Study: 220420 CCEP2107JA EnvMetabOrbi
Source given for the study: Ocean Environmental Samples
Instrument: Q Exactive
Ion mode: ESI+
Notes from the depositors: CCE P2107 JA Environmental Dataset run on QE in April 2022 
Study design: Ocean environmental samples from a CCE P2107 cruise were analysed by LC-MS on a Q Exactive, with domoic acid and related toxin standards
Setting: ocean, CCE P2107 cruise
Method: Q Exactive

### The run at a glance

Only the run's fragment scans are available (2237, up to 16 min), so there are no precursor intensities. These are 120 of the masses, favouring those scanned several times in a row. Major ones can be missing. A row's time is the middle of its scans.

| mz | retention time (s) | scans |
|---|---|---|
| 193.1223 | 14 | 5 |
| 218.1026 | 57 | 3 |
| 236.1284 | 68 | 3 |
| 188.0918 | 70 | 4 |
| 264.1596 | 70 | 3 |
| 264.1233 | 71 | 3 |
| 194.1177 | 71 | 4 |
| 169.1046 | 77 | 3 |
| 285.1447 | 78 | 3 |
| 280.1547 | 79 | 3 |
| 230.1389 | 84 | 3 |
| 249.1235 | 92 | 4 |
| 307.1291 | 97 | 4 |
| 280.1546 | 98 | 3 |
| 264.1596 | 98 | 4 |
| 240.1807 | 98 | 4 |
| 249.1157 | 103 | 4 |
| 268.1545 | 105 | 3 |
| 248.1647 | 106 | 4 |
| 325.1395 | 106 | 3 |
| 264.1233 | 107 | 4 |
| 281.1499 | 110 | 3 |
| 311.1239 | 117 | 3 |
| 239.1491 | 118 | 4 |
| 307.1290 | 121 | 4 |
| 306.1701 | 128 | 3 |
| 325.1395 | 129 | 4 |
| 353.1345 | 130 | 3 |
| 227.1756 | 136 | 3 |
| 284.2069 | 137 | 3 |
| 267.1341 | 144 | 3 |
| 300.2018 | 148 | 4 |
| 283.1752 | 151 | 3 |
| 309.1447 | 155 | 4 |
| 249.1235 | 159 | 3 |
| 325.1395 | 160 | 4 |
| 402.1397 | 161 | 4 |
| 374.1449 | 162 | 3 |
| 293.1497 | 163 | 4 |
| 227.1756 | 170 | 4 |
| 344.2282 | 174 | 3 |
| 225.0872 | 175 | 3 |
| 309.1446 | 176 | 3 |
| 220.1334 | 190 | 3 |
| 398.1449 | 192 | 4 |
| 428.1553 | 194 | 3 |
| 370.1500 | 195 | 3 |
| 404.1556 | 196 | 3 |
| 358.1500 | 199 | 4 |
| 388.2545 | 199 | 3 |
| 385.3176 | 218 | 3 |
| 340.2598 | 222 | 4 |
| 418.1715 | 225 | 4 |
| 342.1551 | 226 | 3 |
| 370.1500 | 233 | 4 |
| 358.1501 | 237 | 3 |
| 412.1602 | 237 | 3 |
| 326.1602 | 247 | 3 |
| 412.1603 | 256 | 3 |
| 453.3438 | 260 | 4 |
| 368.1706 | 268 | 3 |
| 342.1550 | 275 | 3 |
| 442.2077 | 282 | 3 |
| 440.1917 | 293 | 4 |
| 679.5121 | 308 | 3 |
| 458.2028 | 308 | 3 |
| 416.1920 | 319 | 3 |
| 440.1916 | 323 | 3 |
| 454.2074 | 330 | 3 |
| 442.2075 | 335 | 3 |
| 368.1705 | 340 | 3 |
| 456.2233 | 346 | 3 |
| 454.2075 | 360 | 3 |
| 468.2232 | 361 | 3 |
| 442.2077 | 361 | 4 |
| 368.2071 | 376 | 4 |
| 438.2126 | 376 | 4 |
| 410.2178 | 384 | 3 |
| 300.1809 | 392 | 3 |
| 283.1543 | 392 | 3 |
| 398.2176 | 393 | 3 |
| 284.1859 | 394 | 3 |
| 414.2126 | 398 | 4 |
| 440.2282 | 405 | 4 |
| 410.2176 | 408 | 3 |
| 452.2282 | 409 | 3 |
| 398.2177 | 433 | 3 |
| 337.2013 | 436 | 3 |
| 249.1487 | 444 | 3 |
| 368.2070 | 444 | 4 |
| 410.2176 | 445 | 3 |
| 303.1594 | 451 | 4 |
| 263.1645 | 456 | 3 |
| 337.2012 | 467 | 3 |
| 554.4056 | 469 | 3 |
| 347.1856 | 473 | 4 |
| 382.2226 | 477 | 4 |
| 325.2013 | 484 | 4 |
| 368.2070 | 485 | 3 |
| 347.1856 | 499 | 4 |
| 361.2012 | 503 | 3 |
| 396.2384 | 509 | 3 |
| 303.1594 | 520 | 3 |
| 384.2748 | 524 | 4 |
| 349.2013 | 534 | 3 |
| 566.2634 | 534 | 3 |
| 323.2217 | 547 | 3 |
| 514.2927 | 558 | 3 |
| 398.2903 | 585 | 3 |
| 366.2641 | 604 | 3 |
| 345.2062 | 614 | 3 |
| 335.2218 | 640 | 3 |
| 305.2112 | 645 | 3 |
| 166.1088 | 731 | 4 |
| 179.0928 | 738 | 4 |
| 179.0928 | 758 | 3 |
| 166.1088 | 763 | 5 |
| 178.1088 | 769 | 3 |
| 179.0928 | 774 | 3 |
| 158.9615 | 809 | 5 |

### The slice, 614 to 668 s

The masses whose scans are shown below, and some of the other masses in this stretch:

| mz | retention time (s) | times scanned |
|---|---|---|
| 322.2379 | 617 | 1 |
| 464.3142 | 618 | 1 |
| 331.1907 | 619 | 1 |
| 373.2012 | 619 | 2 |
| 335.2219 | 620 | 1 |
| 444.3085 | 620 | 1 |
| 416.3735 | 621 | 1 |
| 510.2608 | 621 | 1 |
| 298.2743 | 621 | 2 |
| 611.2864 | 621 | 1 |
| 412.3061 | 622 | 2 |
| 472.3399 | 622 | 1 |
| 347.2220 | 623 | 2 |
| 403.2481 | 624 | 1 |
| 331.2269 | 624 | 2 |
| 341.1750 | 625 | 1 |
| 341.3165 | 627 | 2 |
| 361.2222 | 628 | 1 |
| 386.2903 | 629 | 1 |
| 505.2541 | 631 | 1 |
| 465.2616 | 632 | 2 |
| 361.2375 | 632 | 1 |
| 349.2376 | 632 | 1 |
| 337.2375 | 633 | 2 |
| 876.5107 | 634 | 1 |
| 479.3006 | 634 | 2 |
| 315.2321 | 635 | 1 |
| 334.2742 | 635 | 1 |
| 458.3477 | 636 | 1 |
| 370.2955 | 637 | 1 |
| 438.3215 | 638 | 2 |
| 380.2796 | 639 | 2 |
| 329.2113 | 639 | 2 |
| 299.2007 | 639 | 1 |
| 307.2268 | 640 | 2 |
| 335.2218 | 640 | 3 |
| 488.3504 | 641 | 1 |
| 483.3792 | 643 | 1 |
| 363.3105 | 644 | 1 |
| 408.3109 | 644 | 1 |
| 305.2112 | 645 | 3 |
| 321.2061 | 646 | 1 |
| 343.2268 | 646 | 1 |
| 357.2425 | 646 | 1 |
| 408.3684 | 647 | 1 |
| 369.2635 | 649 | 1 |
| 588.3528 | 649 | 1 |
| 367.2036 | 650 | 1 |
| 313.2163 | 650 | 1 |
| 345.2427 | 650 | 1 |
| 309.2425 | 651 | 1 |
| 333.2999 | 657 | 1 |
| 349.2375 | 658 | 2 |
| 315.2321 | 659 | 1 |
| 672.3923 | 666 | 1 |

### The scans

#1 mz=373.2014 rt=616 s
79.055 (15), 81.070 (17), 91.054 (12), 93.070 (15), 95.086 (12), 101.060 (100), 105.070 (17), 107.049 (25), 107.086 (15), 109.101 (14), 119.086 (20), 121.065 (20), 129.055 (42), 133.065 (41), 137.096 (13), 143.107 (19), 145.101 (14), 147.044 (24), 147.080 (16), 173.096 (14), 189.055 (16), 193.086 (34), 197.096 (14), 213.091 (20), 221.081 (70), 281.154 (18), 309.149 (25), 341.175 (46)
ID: The ion is C22H29O5+. Confidence 1.00.
Assigned peaks:
  341.175: C21H25O4+ (CH4O lost)
  309.149: C20H21O3+
  281.154: C19H21O2+ (C3H8O3 lost)
  221.081: C12H13O4+ (C10H16O lost)
  213.091: C14H13O2+ (C8H16O3 lost)
  197.096: C14H13O+ (C8H16O4 lost)
  193.086: C11H13O3+ (C11H16O2 lost)
  189.055: C11H9O3+ (C11H20O2 lost)
  173.096: C12H13O+
  147.080: C10H11O+
  147.044: C9H7O2+
  143.107: C8H15O2+
  137.096: C9H13O+
  133.065: C9H9O+
  129.055: C6H9O3+
  121.065: C8H9O+
  119.086: C9H11+
  109.101: C8H13+
  107.086: C8H11+
  107.049: C7H7O+
  105.070: C8H9+
  101.060: C5H9O2+
  95.086: C7H11+
  93.070: C7H9+
  91.054: C7H7+
  81.070: C6H9+
  79.055: C6H7+

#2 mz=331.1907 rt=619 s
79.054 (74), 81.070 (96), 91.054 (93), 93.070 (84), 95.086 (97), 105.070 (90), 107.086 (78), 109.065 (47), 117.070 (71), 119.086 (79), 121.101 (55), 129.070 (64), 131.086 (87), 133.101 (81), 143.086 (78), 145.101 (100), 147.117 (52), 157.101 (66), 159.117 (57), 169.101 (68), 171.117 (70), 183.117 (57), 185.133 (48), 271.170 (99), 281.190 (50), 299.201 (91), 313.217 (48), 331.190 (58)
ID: C20H27O4+; most likely C20H26O4 as [M+H]+. No structure assigned. Confidence 0.75.
Assigned peaks:
  331.190: C20H27O4+ precursor
  271.170: C18H23O2+ (C2H4O2 lost)
  185.133: C14H17+ (C6H10O4 lost)
  183.117: C14H15+ (C6H12O4 lost)
  171.117: C13H15+ (C7H12O4 lost)
  169.101: C13H13+ (C7H14O4 lost)
  159.117: C12H15+ (C8H12O4 lost)
  157.101: C12H13+ (C8H14O4 lost)
  147.117: C11H15+ (C9H12O4 lost)
  143.086: C11H11+ (C9H16O4 lost)
  131.086: C10H11+
  129.070: C10H9+
  119.086: C9H11+
  117.070: C9H9+
  109.065: C7H9O+
  107.086: C8H11+
  105.070: C8H9+
  95.086: C7H11+
  93.070: C7H9+
  91.054: C7H7+
  81.070: C6H9+
  79.054: C6H7+

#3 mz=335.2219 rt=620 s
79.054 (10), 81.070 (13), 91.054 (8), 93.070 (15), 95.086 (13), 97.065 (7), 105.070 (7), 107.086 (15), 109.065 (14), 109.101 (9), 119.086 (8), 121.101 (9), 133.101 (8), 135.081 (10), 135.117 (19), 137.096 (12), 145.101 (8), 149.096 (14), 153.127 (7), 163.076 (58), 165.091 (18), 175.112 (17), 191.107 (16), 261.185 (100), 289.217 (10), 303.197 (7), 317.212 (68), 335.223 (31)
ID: The ion is C20H31O4+. Confidence 1.00.
Assigned peaks:
  335.223: C20H31O4+ precursor
  317.212: C20H29O3+ (H2O lost)
  303.197: C19H27O3+ (CH4O lost)
  289.217: C19H29O2+ (CH2O2 lost)
  261.185: C17H25O2+ (C3H6O2 lost)
  191.107: C12H15O2+ (C8H16O2 lost)
  175.112: C12H15O+ (C8H16O3 lost)
  165.091: C10H13O2+ (C10H18O2 lost)
  163.076: C10H11O2+ (C10H20O2 lost)
  153.127: C10H17O+ (C10H14O3 lost)
  149.096: C10H13O+ (C10H18O3 lost)
  137.096: C9H13O+ (C11H18O3 lost)
  135.117: C10H15+
  119.086: C9H11+
  109.101: C8H13+
  109.065: C7H9O+
  107.086: C8H11+
  105.070: C8H9+
  97.065: C6H9O+
  95.086: C7H11+
  93.070: C7H9+
  91.054: C7H7+
  81.070: C6H9+
  79.054: C6H7+

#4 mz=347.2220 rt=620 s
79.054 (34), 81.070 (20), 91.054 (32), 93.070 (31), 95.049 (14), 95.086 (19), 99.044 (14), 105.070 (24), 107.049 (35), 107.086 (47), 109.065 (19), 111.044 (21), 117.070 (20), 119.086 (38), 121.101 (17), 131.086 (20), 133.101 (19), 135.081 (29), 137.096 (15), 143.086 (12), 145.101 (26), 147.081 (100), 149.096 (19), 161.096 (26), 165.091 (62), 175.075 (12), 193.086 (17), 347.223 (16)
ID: C21H31O4+; most likely C21H30O4 as [M+H]+. No structure assigned. Confidence 0.85.
Assigned peaks:
  347.223: C21H31O4+ precursor
  193.086: C11H13O3+ (C10H18O lost)
  175.075: C11H11O2+ (C10H20O2 lost)
  165.091: C10H13O2+ (C11H18O2 lost)
  161.096: C11H13O+ (C10H18O3 lost)
  149.096: C10H13O+ (C11H18O3 lost)
  147.081: C10H11O+
  143.086: C11H11+
  137.096: C9H13O+
  131.086: C10H11+
  119.086: C9H11+
  117.070: C9H9+
  111.044: C6H7O2+
  109.065: C7H9O+
  107.086: C8H11+
  107.049: C7H7O+
  105.070: C8H9+
  99.044: C5H7O2+
  95.086: C7H11+
  95.049: C6H7O+
  93.070: C7H9+
  91.054: C7H7+
  81.070: C6H9+
  79.054: C6H7+

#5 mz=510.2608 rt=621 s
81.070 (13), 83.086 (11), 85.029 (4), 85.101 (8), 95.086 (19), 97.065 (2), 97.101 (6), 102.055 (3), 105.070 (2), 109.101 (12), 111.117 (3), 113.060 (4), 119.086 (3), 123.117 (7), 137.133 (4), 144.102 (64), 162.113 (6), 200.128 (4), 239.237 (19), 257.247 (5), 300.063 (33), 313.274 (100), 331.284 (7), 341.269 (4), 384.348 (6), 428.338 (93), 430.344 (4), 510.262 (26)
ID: Small ions: 162.113 C7H16NO3+, 144.102 C7H14NO2+, 123.117 C9H15+, 109.101 C8H13+, 97.101 C7H13+, 95.086 C7H11+, 85.101 C6H13+, 83.086 C6H11+, 81.070 C6H9+. No confident formula. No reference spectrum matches.

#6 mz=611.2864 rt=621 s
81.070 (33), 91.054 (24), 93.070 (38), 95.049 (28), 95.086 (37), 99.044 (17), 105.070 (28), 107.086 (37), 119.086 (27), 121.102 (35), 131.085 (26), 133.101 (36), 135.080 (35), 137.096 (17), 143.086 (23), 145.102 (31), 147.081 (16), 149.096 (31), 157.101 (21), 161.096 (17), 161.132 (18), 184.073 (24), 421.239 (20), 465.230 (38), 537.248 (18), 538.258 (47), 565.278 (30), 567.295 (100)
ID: Precursor loses C6H10O4 to 465.230. Small ions: 161.132 C12H17+, 157.101 C12H13+, 149.096 C10H13O+, 143.086 C11H11+, 137.096 C9H13O+, 131.085 C10H11+, 119.086 C9H11+, 107.086 C8H11+, 105.070 C8H9+, 99.044 C5H7O2+, 95.086 C7H11+, 95.049 C6H7O+, 93.070 C7H9+, 91.054 C7H7+, 81.070 C6H9+. Ranked ion formulas (unconfirmed): C35H47O5S2+, score 0.21. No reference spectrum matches.

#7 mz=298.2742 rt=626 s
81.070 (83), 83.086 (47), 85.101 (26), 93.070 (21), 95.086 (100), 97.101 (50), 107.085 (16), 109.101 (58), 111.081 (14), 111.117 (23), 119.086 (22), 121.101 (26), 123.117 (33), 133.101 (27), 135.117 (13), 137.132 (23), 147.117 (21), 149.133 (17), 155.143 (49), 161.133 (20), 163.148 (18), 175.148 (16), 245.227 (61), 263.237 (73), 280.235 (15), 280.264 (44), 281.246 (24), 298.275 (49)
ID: The ion is C18H36NO2+. Confidence 1.00.
Assigned peaks:
  298.275: C18H36NO2+ precursor
  280.264: C18H34NO+ (H2O lost)
  263.237: C18H31O+ (H2O + NH3 lost)
  245.227: C18H29+ (2 H2O + NH3 lost)
  163.148: C12H19+
  161.133: C12H17+
  155.143: C10H19O+ (C8H17NO lost)
  149.133: C11H17+
  147.117: C11H15+
  137.132: C10H17+ (C8H19NO2 lost)
  135.117: C10H15+
  123.117: C9H15+ (C9H21NO2 lost)
  119.086: C9H11+
  111.117: C8H15+ (C10H21NO2 lost)
  111.081: C7H11O+ (C11H25NO lost)
  109.101: C8H13+ (C10H23NO2 lost)
  107.085: C8H11+
  97.101: C7H13+
  95.086: C7H11+
  93.070: C7H9+
  85.101: C6H13+
  83.086: C6H11+
  81.070: C6H9+

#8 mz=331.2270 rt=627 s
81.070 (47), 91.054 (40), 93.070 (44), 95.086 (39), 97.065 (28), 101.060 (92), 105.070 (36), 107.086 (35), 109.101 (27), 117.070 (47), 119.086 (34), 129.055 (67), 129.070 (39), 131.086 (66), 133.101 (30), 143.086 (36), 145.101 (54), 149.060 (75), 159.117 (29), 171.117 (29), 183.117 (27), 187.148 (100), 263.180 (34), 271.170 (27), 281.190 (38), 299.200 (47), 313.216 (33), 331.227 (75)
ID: The ion is C21H31O3+. Confidence 1.00.
Assigned peaks:
  331.227: C21H31O3+ precursor
  313.216: C21H29O2+ (H2O lost)
  299.200: C20H27O2+ (CH4O lost)
  281.190: C20H25O+
  271.170: C18H23O2+ (C3H8O lost)
  263.180: C20H23+
  187.148: C14H19+ (C7H12O3 lost)
  183.117: C14H15+ (C7H16O3 lost)
  171.117: C13H15+ (C8H16O3 lost)
  159.117: C12H15+ (C9H16O3 lost)
  149.060: C9H9O2+ (C12H22O lost)
  143.086: C11H11+ (C10H20O3 lost)
  131.086: C10H11+
  129.070: C10H9+
  129.055: C6H9O3+
  119.086: C9H11+
  117.070: C9H9+
  109.101: C8H13+
  107.086: C8H11+
  105.070: C8H9+
  101.060: C5H9O2+
  97.065: C6H9O+
  95.086: C7H11+
  93.070: C7H9+
  91.054: C7H7+
  81.070: C6H9+

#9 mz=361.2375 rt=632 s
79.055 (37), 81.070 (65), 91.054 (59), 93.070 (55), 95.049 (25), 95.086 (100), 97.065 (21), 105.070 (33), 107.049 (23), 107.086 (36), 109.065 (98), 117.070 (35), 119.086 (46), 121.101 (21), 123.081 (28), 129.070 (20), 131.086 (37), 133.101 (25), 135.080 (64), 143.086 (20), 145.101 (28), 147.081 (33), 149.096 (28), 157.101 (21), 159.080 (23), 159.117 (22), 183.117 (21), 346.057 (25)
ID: C22H33O4+; most likely C22H32O4 as [M+H]+. No structure assigned. Confidence 0.77.
Assigned peaks:
  183.117: C14H15+ (C8H18O4 lost)
  159.117: C12H15+
  159.080: C11H11O+
  157.101: C12H13+
  149.096: C10H13O+
  147.081: C10H11O+
  143.086: C11H11+
  131.086: C10H11+
  129.070: C10H9+
  123.081: C8H11O+
  119.086: C9H11+
  117.070: C9H9+
  109.065: C7H9O+
  107.086: C8H11+
  107.049: C7H7O+
  105.070: C8H9+
  97.065: C6H9O+
  95.086: C7H11+
  95.049: C6H7O+
  93.070: C7H9+
  91.054: C7H7+
  81.070: C6H9+
  79.055: C6H7+

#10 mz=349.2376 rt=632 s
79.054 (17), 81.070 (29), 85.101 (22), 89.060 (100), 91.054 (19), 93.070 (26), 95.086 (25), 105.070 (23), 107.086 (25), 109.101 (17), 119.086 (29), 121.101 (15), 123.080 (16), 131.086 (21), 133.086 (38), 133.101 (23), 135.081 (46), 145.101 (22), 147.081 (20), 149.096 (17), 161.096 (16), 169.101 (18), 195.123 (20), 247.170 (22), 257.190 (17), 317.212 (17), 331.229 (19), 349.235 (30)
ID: The ion is C21H33O4+. Confidence 1.00.
Assigned peaks:
  349.235: C21H33O4+ precursor
  317.212: C20H29O3+ (CH4O lost)
  257.190: C18H25O+ (C3H8O3 lost)
  247.170: C16H23O2+ (C5H10O2 lost)
  169.101: C13H13+
  161.096: C11H13O+ (C10H20O3 lost)
  149.096: C10H13O+
  147.081: C10H11O+
  131.086: C10H11+
  123.080: C8H11O+
  119.086: C9H11+
  109.101: C8H13+
  107.086: C8H11+
  105.070: C8H9+
  95.086: C7H11+
  93.070: C7H9+
  91.054: C7H7+
  85.101: C6H13+
  81.070: C6H9+
  79.054: C6H7+

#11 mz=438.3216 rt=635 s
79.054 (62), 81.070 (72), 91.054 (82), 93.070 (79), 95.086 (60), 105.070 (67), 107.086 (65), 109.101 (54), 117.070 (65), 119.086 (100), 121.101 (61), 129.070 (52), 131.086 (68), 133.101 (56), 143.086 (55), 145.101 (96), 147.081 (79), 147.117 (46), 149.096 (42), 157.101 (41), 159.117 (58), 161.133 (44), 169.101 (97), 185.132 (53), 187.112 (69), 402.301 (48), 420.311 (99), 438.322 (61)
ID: The ion is C25H44NO5+. Confidence 0.99.
Assigned peaks:
  438.322: C25H44NO5+ precursor
  420.311: C25H42NO4+ (H2O lost)
  402.301: C25H40NO3+ (2 H2O lost)
  187.112: C13H15O+
  185.132: C14H17+
  169.101: C13H13+
  161.133: C12H17+
  159.117: C12H15+
  157.101: C12H13+
  149.096: C10H13O+
  147.117: C11H15+
  147.081: C10H11O+
  143.086: C11H11+
  131.086: C10H11+
  129.070: C10H9+
  119.086: C9H11+
  117.070: C9H9+
  109.101: C8H13+
  107.086: C8H11+
  105.070: C8H9+
  95.086: C7H11+
  93.070: C7H9+
  91.054: C7H7+
  81.070: C6H9+
  79.054: C6H7+

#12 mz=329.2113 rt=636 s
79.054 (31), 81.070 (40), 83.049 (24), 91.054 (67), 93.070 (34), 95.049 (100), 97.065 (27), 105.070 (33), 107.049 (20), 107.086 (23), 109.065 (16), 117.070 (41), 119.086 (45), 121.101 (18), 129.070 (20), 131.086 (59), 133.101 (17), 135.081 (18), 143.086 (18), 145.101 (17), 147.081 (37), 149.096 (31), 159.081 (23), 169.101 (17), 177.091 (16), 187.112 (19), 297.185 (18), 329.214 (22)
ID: The ion is C21H29O3+. Confidence 1.00.
Assigned peaks:
  329.214: C21H29O3+ precursor
  297.185: C20H25O2+ (CH4O lost)
  187.112: C13H15O+ (C8H14O2 lost)
  177.091: C11H13O2+ (C10H16O lost)
  169.101: C13H13+ (C8H16O3 lost)
  159.081: C11H11O+ (C10H18O2 lost)
  149.096: C10H13O+ (C11H16O2 lost)
  147.081: C10H11O+ (C11H18O2 lost)
  143.086: C11H11+ (C10H18O3 lost)
  131.086: C10H11+ (C11H18O3 lost)
  129.070: C10H9+
  119.086: C9H11+
  117.070: C9H9+
  109.065: C7H9O+
  107.086: C8H11+
  107.049: C7H7O+
  105.070: C8H9+
  97.065: C6H9O+
  95.049: C6H7O+
  93.070: C7H9+
  91.054: C7H7+
  83.049: C5H7O+
  81.070: C6H9+
  79.054: C6H7+

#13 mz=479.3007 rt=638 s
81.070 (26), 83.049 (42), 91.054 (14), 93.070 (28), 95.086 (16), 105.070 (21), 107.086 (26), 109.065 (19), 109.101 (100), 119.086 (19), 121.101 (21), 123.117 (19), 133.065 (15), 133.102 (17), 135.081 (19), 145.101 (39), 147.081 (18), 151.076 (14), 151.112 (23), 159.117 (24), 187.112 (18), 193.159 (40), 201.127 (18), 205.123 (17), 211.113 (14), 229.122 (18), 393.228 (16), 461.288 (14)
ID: The ion is C27H43O7+. Confidence 1.00.
Assigned peaks:
  393.228: C22H33O6+ (C5H10O lost)
  229.122: C15H17O2+
  211.113: C15H15O+
  205.123: C13H17O2+
  201.127: C14H17O+
  193.159: C13H21O+
  187.112: C13H15O+
  159.117: C12H15+
  151.112: C10H15O+
  151.076: C9H11O2+
  147.081: C10H11O+
  133.065: C9H9O+
  123.117: C9H15+
  119.086: C9H11+
  109.101: C8H13+
  109.065: C7H9O+
  107.086: C8H11+
  105.070: C8H9+
  95.086: C7H11+
  93.070: C7H9+
  91.054: C7H7+
  83.049: C5H7O+
  81.070: C6H9+

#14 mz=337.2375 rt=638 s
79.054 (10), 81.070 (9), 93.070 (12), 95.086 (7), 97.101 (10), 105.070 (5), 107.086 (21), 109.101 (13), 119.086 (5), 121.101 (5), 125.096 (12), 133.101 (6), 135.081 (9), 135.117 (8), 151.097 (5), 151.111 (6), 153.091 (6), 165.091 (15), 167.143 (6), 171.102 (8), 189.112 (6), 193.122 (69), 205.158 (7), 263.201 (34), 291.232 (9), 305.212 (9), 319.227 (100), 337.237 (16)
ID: The ion is C20H33O4+. Confidence 1.00.
Assigned peaks:
  337.237: C20H33O4+ precursor
  319.227: C20H31O3+ (H2O lost)
  305.212: C19H29O3+ (CH4O lost)
  291.232: C19H31O2+ (CH2O2 lost)
  263.201: C17H27O2+ (C3H6O2 lost)
  205.158: C14H21O+ (C6H12O3 lost)
  193.122: C12H17O2+ (C8H16O2 lost)
  189.112: C9H17O4+ (C11H16 lost)
  171.102: C9H15O3+ (C11H18O lost)
  167.143: C11H19O+ (C9H14O3 lost)
  165.091: C10H13O2+ (C10H20O2 lost)
  153.091: C9H13O2+ (C11H20O2 lost)
  151.111: C10H15O+ (C10H18O3 lost)
  151.097: C6H15O4+ (C14H18 lost)
  135.117: C10H15+
  125.096: C8H13O+
  119.086: C9H11+
  109.101: C8H13+
  107.086: C8H11+
  105.070: C8H9+
  97.101: C7H13+
  95.086: C7H11+
  93.070: C7H9+
  81.070: C6H9+
  79.054: C6H7+

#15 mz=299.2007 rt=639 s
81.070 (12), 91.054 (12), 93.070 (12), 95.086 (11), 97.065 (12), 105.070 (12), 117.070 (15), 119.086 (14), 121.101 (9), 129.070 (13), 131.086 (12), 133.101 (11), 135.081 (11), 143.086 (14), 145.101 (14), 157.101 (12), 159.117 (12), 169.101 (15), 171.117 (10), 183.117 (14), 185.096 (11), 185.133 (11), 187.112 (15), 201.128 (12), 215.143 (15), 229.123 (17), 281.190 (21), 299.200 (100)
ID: The ion is C20H27O2+. Confidence 1.00.
Assigned peaks:
  299.200: C20H27O2+ precursor
  281.190: C20H25O+ (H2O lost)
  229.123: C15H17O2+ (C5H10 lost)
  215.143: C15H19O+ (C5H8O lost)
  201.128: C14H17O+ (C6H10O lost)
  187.112: C13H15O+ (C7H12O lost)
  185.133: C14H17+ (C6H10O2 lost)
  185.096: C13H13O+ (C7H14O lost)
  183.117: C14H15+ (C6H12O2 lost)
  171.117: C13H15+ (C7H12O2 lost)
  169.101: C13H13+ (C7H14O2 lost)
  159.117: C12H15+ (C8H12O2 lost)
  157.101: C12H13+ (C8H14O2 lost)
  143.086: C11H11+ (C9H16O2 lost)
  131.086: C10H11+ (C10H16O2 lost)
  129.070: C10H9+ (C10H18O2 lost)
  119.086: C9H11+ (C11H16O2 lost)
  117.070: C9H9+ (C11H18O2 lost)
  105.070: C8H9+ (C12H18O2 lost)
  97.065: C6H9O+
  95.086: C7H11+
  93.070: C7H9+
  91.054: C7H7+
  81.070: C6H9+

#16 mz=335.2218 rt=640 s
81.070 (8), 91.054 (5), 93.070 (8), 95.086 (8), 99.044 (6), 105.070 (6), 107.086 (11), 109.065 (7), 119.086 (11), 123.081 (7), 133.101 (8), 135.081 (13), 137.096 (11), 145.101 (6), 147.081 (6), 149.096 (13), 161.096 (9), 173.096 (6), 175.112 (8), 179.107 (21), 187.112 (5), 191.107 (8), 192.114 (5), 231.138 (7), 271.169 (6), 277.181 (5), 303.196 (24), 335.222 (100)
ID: The ion is C20H31O4+. Confidence 1.00.
Assigned peaks:
  335.222: C20H31O4+ precursor
  303.196: C19H27O3+ (CH4O lost)
  277.181: C17H25O3+ (C3H6O lost)
  271.169: C18H23O2+
  231.138: C15H19O2+ (C5H12O2 lost)
  192.114: C12H16O2+•
  191.107: C12H15O2+ (C8H16O2 lost)
  187.112: C13H15O+ (C7H16O3 lost)
  179.107: C11H15O2+ (C9H16O2 lost)
  175.112: C12H15O+ (C8H16O3 lost)
  173.096: C12H13O+ (C8H18O3 lost)
  161.096: C11H13O+ (C9H18O3 lost)
  149.096: C10H13O+ (C10H18O3 lost)
  147.081: C10H11O+ (C10H20O3 lost)
  137.096: C9H13O+ (C11H18O3 lost)
  123.081: C8H11O+
  119.086: C9H11+
  109.065: C7H9O+
  107.086: C8H11+
  105.070: C8H9+
  99.044: C5H7O2+
  95.086: C7H11+
  93.070: C7H9+
  91.054: C7H7+
  81.070: C6H9+

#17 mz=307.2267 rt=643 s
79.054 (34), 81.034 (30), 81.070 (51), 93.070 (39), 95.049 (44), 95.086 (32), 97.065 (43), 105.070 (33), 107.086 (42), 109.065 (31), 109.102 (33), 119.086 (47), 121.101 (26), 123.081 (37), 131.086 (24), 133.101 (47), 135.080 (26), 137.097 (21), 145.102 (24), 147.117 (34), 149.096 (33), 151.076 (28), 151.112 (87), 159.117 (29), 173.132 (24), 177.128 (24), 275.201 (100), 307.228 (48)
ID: The ion is C19H31O3+. Confidence 1.00.
Chance of each structure for C19H30O3 [M+H]+:
  CCC=CCC1C(=O)C=CC1CCCCCCCC(=O)OC (10%)
  other (90%)
Assigned peaks:
  307.228: C19H31O3+ precursor
  275.201: C18H27O2+ (CH4O lost)
  177.128: C12H17O+ (C7H14O2 lost)
  173.132: C13H17+ (C6H14O3 lost)
  159.117: C12H15+ (C7H16O3 lost)
  151.112: C10H15O+ (C9H16O2 lost)
  151.076: C9H11O2+ (C10H20O lost)
  149.096: C10H13O+ (C9H18O2 lost)
  147.117: C11H15+ (C8H16O3 lost)
  137.097: C9H13O+ (C10H18O2 lost)
  131.086: C10H11+ (C9H20O3 lost)
  123.081: C8H11O+ (C11H20O2 lost)
  119.086: C9H11+ (C10H20O3 lost)
  109.102: C8H13+ (C11H18O3 lost)
  109.065: C7H9O+ (C12H22O2 lost)
  107.086: C8H11+
  105.070: C8H9+
  97.065: C6H9O+
  95.086: C7H11+
  95.049: C6H7O+
  93.070: C7H9+
  81.070: C6H9+
  81.034: C5H5O+
  79.054: C6H7+

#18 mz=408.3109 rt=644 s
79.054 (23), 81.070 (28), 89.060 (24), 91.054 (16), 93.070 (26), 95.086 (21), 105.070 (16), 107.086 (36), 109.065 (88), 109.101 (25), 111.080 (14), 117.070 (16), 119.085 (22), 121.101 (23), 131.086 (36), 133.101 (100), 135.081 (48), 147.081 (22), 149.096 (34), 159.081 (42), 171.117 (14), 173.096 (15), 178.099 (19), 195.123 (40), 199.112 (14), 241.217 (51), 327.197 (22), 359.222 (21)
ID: C24H42NO4+; most likely C24H38O4 as [M+NH4]+. No structure assigned. This scan alone may not settle the call. Confidence 0.84.
Assigned peaks:
  241.217: C15H29O2+ (C9H13NO2 lost)
  199.112: C14H15O+
  178.099: C11H14O2+•
  173.096: C12H13O+
  171.117: C13H15+
  159.081: C11H11O+
  149.096: C10H13O+
  147.081: C10H11O+
  131.086: C10H11+
  119.085: C9H11+
  117.070: C9H9+
  111.080: C7H11O+
  109.101: C8H13+
  109.065: C7H9O+
  107.086: C8H11+
  105.070: C8H9+
  95.086: C7H11+
  93.070: C7H9+
  91.054: C7H7+
  81.070: C6H9+
  79.054: C6H7+

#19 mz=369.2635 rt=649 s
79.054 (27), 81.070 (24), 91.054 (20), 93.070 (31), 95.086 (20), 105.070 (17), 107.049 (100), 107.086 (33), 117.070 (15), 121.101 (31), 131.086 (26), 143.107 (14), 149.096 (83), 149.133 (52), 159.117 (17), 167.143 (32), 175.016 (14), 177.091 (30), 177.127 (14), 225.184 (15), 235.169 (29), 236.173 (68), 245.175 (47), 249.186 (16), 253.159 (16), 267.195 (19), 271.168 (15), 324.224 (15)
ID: C21H37O5+; most likely C21H36O5 as [M+H]+. No structure assigned. Confidence 0.80.
Assigned peaks:
  267.195: C16H27O3+ (C5H10O2 lost)
  253.159: C18H21O+
  249.186: C16H25O2+ (C5H12O3 lost)
  245.175: C13H25O4+ (C8H12O lost)
  235.169: C15H23O2+ (C6H14O3 lost)
  177.127: C12H17O+ (C9H20O4 lost)
  177.091: C11H13O2+
  167.143: C11H19O+
  159.117: C12H15+
  149.133: C11H17+
  149.096: C10H13O+
  143.107: C8H15O2+
  131.086: C10H11+
  117.070: C9H9+
  107.086: C8H11+
  107.049: C7H7O+
  105.070: C8H9+
  95.086: C7H11+
  93.070: C7H9+
  91.054: C7H7+
  81.070: C6H9+
  79.054: C6H7+

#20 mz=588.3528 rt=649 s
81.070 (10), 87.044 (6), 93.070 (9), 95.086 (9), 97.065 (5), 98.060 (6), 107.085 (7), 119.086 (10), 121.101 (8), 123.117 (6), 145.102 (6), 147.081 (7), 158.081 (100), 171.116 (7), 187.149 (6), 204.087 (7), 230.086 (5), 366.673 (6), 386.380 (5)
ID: Ranked ion formulas (unconfirmed): C33H50NO8+, score 0.69. Assuming C33H50NO8+: fragment formulas: 230.086 C6H16NO8+, 204.087 C8H14NO5+, 187.149 C14H19+, 171.116 C13H15+, 158.081 C7H12NO3+, 147.081 C10H11O+, 123.117 C9H15+, 119.086 C9H11+, 107.085 C8H11+, 98.060 C5H8NO+, 97.065 C6H9O+, 95.086 C7H11+, 93.070 C7H9+, 87.044 C4H7O2+, 81.070 C6H9+. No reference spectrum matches.

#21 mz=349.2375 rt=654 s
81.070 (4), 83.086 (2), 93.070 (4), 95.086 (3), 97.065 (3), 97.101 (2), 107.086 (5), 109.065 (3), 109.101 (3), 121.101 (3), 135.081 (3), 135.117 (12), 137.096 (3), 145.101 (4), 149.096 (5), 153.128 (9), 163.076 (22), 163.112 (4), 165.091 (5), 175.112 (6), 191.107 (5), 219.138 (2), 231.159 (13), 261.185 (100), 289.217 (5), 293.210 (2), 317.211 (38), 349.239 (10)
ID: C21H33O4+; most likely C21H32O4 as [M+H]+. No structure assigned. Confidence 0.90.
Assigned peaks:
  349.239: C21H33O4+ precursor
  317.211: C20H29O3+ (CH4O lost)
  289.217: C19H29O2+ (C2H4O2 lost)
  261.185: C17H25O2+ (C4H8O2 lost)
  231.159: C12H23O4+ (C9H10 lost)
  191.107: C12H15O2+ (C9H18O2 lost)
  175.112: C12H15O+ (C9H18O3 lost)
  165.091: C10H13O2+ (C11H20O2 lost)
  163.112: C11H15O+ (C10H18O3 lost)
  163.076: C10H11O2+ (C11H22O2 lost)
  153.128: C10H17O+ (C11H16O3 lost)
  149.096: C10H13O+
  135.117: C10H15+
  107.086: C8H11+
  93.070: C7H9+

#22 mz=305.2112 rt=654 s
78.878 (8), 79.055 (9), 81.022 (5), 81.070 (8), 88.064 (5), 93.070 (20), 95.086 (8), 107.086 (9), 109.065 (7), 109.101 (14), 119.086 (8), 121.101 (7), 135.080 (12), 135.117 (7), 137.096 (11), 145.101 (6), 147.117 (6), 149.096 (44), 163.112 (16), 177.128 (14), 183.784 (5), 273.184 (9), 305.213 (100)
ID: The ion is C19H29O3+. Confidence 1.00.
Assigned peaks:
  305.213: C19H29O3+ precursor
  273.184: C18H25O2+ (CH4O lost)
  177.128: C12H17O+ (C7H12O2 lost)
  163.112: C11H15O+ (C8H14O2 lost)
  149.096: C10H13O+ (C9H16O2 lost)
  147.117: C11H15+ (C8H14O3 lost)
  137.096: C9H13O+ (C10H16O2 lost)
  135.117: C10H15+ (C9H14O3 lost)
  119.086: C9H11+ (C10H18O3 lost)
  109.101: C8H13+ (C11H16O3 lost)
  109.065: C7H9O+ (C12H20O2 lost)
  107.086: C8H11+ (C11H18O3 lost)
  95.086: C7H11+
  93.070: C7H9+
  81.070: C6H9+
  79.055: C6H7+

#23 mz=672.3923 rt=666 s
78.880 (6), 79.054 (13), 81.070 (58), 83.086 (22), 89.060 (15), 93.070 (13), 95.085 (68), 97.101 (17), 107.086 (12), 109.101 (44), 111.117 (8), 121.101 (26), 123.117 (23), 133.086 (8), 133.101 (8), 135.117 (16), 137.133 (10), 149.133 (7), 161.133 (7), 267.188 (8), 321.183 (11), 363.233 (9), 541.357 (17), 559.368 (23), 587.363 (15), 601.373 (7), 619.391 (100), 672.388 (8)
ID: Small ions: 161.133 C12H17+, 149.133 C11H17+, 137.133 C10H17+, 135.117 C10H15+, 123.117 C9H15+, 111.117 C8H15+, 109.101 C8H13+, 107.086 C8H11+, 97.101 C7H13+, 95.085 C7H11+, 93.070 C7H9+, 89.060 C4H9O2+, 83.086 C6H11+, 81.070 C6H9+, 79.054 C6H7+. No confident formula. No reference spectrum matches.

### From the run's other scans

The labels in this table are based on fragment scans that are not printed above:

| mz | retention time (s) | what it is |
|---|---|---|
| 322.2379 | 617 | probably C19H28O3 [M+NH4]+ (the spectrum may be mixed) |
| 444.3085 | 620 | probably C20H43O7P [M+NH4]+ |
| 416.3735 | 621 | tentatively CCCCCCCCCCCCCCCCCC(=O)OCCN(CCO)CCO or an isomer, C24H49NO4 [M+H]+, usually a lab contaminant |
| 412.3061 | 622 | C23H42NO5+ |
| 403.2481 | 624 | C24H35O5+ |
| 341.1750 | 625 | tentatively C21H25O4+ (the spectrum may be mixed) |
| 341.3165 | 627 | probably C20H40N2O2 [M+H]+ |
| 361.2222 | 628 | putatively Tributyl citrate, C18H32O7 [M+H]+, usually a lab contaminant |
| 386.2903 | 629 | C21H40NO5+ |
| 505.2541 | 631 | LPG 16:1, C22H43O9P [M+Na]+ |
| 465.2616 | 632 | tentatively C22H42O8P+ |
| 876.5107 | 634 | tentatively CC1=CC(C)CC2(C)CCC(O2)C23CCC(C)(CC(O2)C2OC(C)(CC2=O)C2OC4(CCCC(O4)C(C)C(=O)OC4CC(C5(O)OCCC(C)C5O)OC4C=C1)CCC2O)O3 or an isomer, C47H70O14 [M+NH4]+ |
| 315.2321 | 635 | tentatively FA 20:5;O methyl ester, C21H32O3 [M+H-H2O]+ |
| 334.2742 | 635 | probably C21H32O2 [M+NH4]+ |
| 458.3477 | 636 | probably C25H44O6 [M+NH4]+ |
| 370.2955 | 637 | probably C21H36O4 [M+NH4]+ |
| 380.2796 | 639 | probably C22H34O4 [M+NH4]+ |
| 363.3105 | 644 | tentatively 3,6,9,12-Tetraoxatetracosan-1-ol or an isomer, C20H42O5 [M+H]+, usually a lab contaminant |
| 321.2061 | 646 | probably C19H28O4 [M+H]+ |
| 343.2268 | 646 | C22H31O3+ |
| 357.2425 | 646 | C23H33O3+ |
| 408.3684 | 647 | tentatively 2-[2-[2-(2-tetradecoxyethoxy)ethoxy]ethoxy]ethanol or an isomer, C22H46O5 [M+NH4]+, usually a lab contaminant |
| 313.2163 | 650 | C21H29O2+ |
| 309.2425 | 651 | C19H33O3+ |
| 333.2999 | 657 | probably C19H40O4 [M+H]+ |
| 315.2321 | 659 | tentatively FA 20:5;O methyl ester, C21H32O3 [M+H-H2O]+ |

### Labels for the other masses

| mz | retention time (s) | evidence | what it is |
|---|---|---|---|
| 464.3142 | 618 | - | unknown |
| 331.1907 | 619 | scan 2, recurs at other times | probably C20H26O4 [M+H]+ (perhaps background, or a peak's tail) |
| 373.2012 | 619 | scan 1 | C22H29O5+ |
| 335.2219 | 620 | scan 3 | C20H31O4+ |
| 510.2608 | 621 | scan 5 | unknown |
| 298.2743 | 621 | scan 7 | C18H36NO2+ |
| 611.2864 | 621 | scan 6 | unknown |
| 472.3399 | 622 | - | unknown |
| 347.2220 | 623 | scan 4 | probably C21H30O4 [M+H]+ |
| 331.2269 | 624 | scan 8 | C21H31O3+ |
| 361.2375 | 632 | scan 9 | probably C22H32O4 [M+H]+ |
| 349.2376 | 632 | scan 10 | C21H33O4+ |
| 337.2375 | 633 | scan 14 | C20H33O4+ |
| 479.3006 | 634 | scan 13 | C27H43O7+ |
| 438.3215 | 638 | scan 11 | C25H44NO5+ |
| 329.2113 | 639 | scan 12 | C21H29O3+ |
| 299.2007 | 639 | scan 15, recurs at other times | C20H27O2+ (perhaps background, or a peak's tail) |
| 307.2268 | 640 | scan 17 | C19H31O3+ |
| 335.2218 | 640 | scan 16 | C20H31O4+ |
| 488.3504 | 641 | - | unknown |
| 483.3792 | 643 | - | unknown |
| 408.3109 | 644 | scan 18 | probably C24H38O4 [M+NH4]+ |
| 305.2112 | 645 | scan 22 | C19H29O3+ |
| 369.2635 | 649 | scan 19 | probably C21H36O5 [M+H]+ |
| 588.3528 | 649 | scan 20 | unknown |
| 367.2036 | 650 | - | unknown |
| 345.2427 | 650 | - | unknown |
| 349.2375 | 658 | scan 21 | probably C21H32O4 [M+H]+ |
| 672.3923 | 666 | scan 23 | unknown |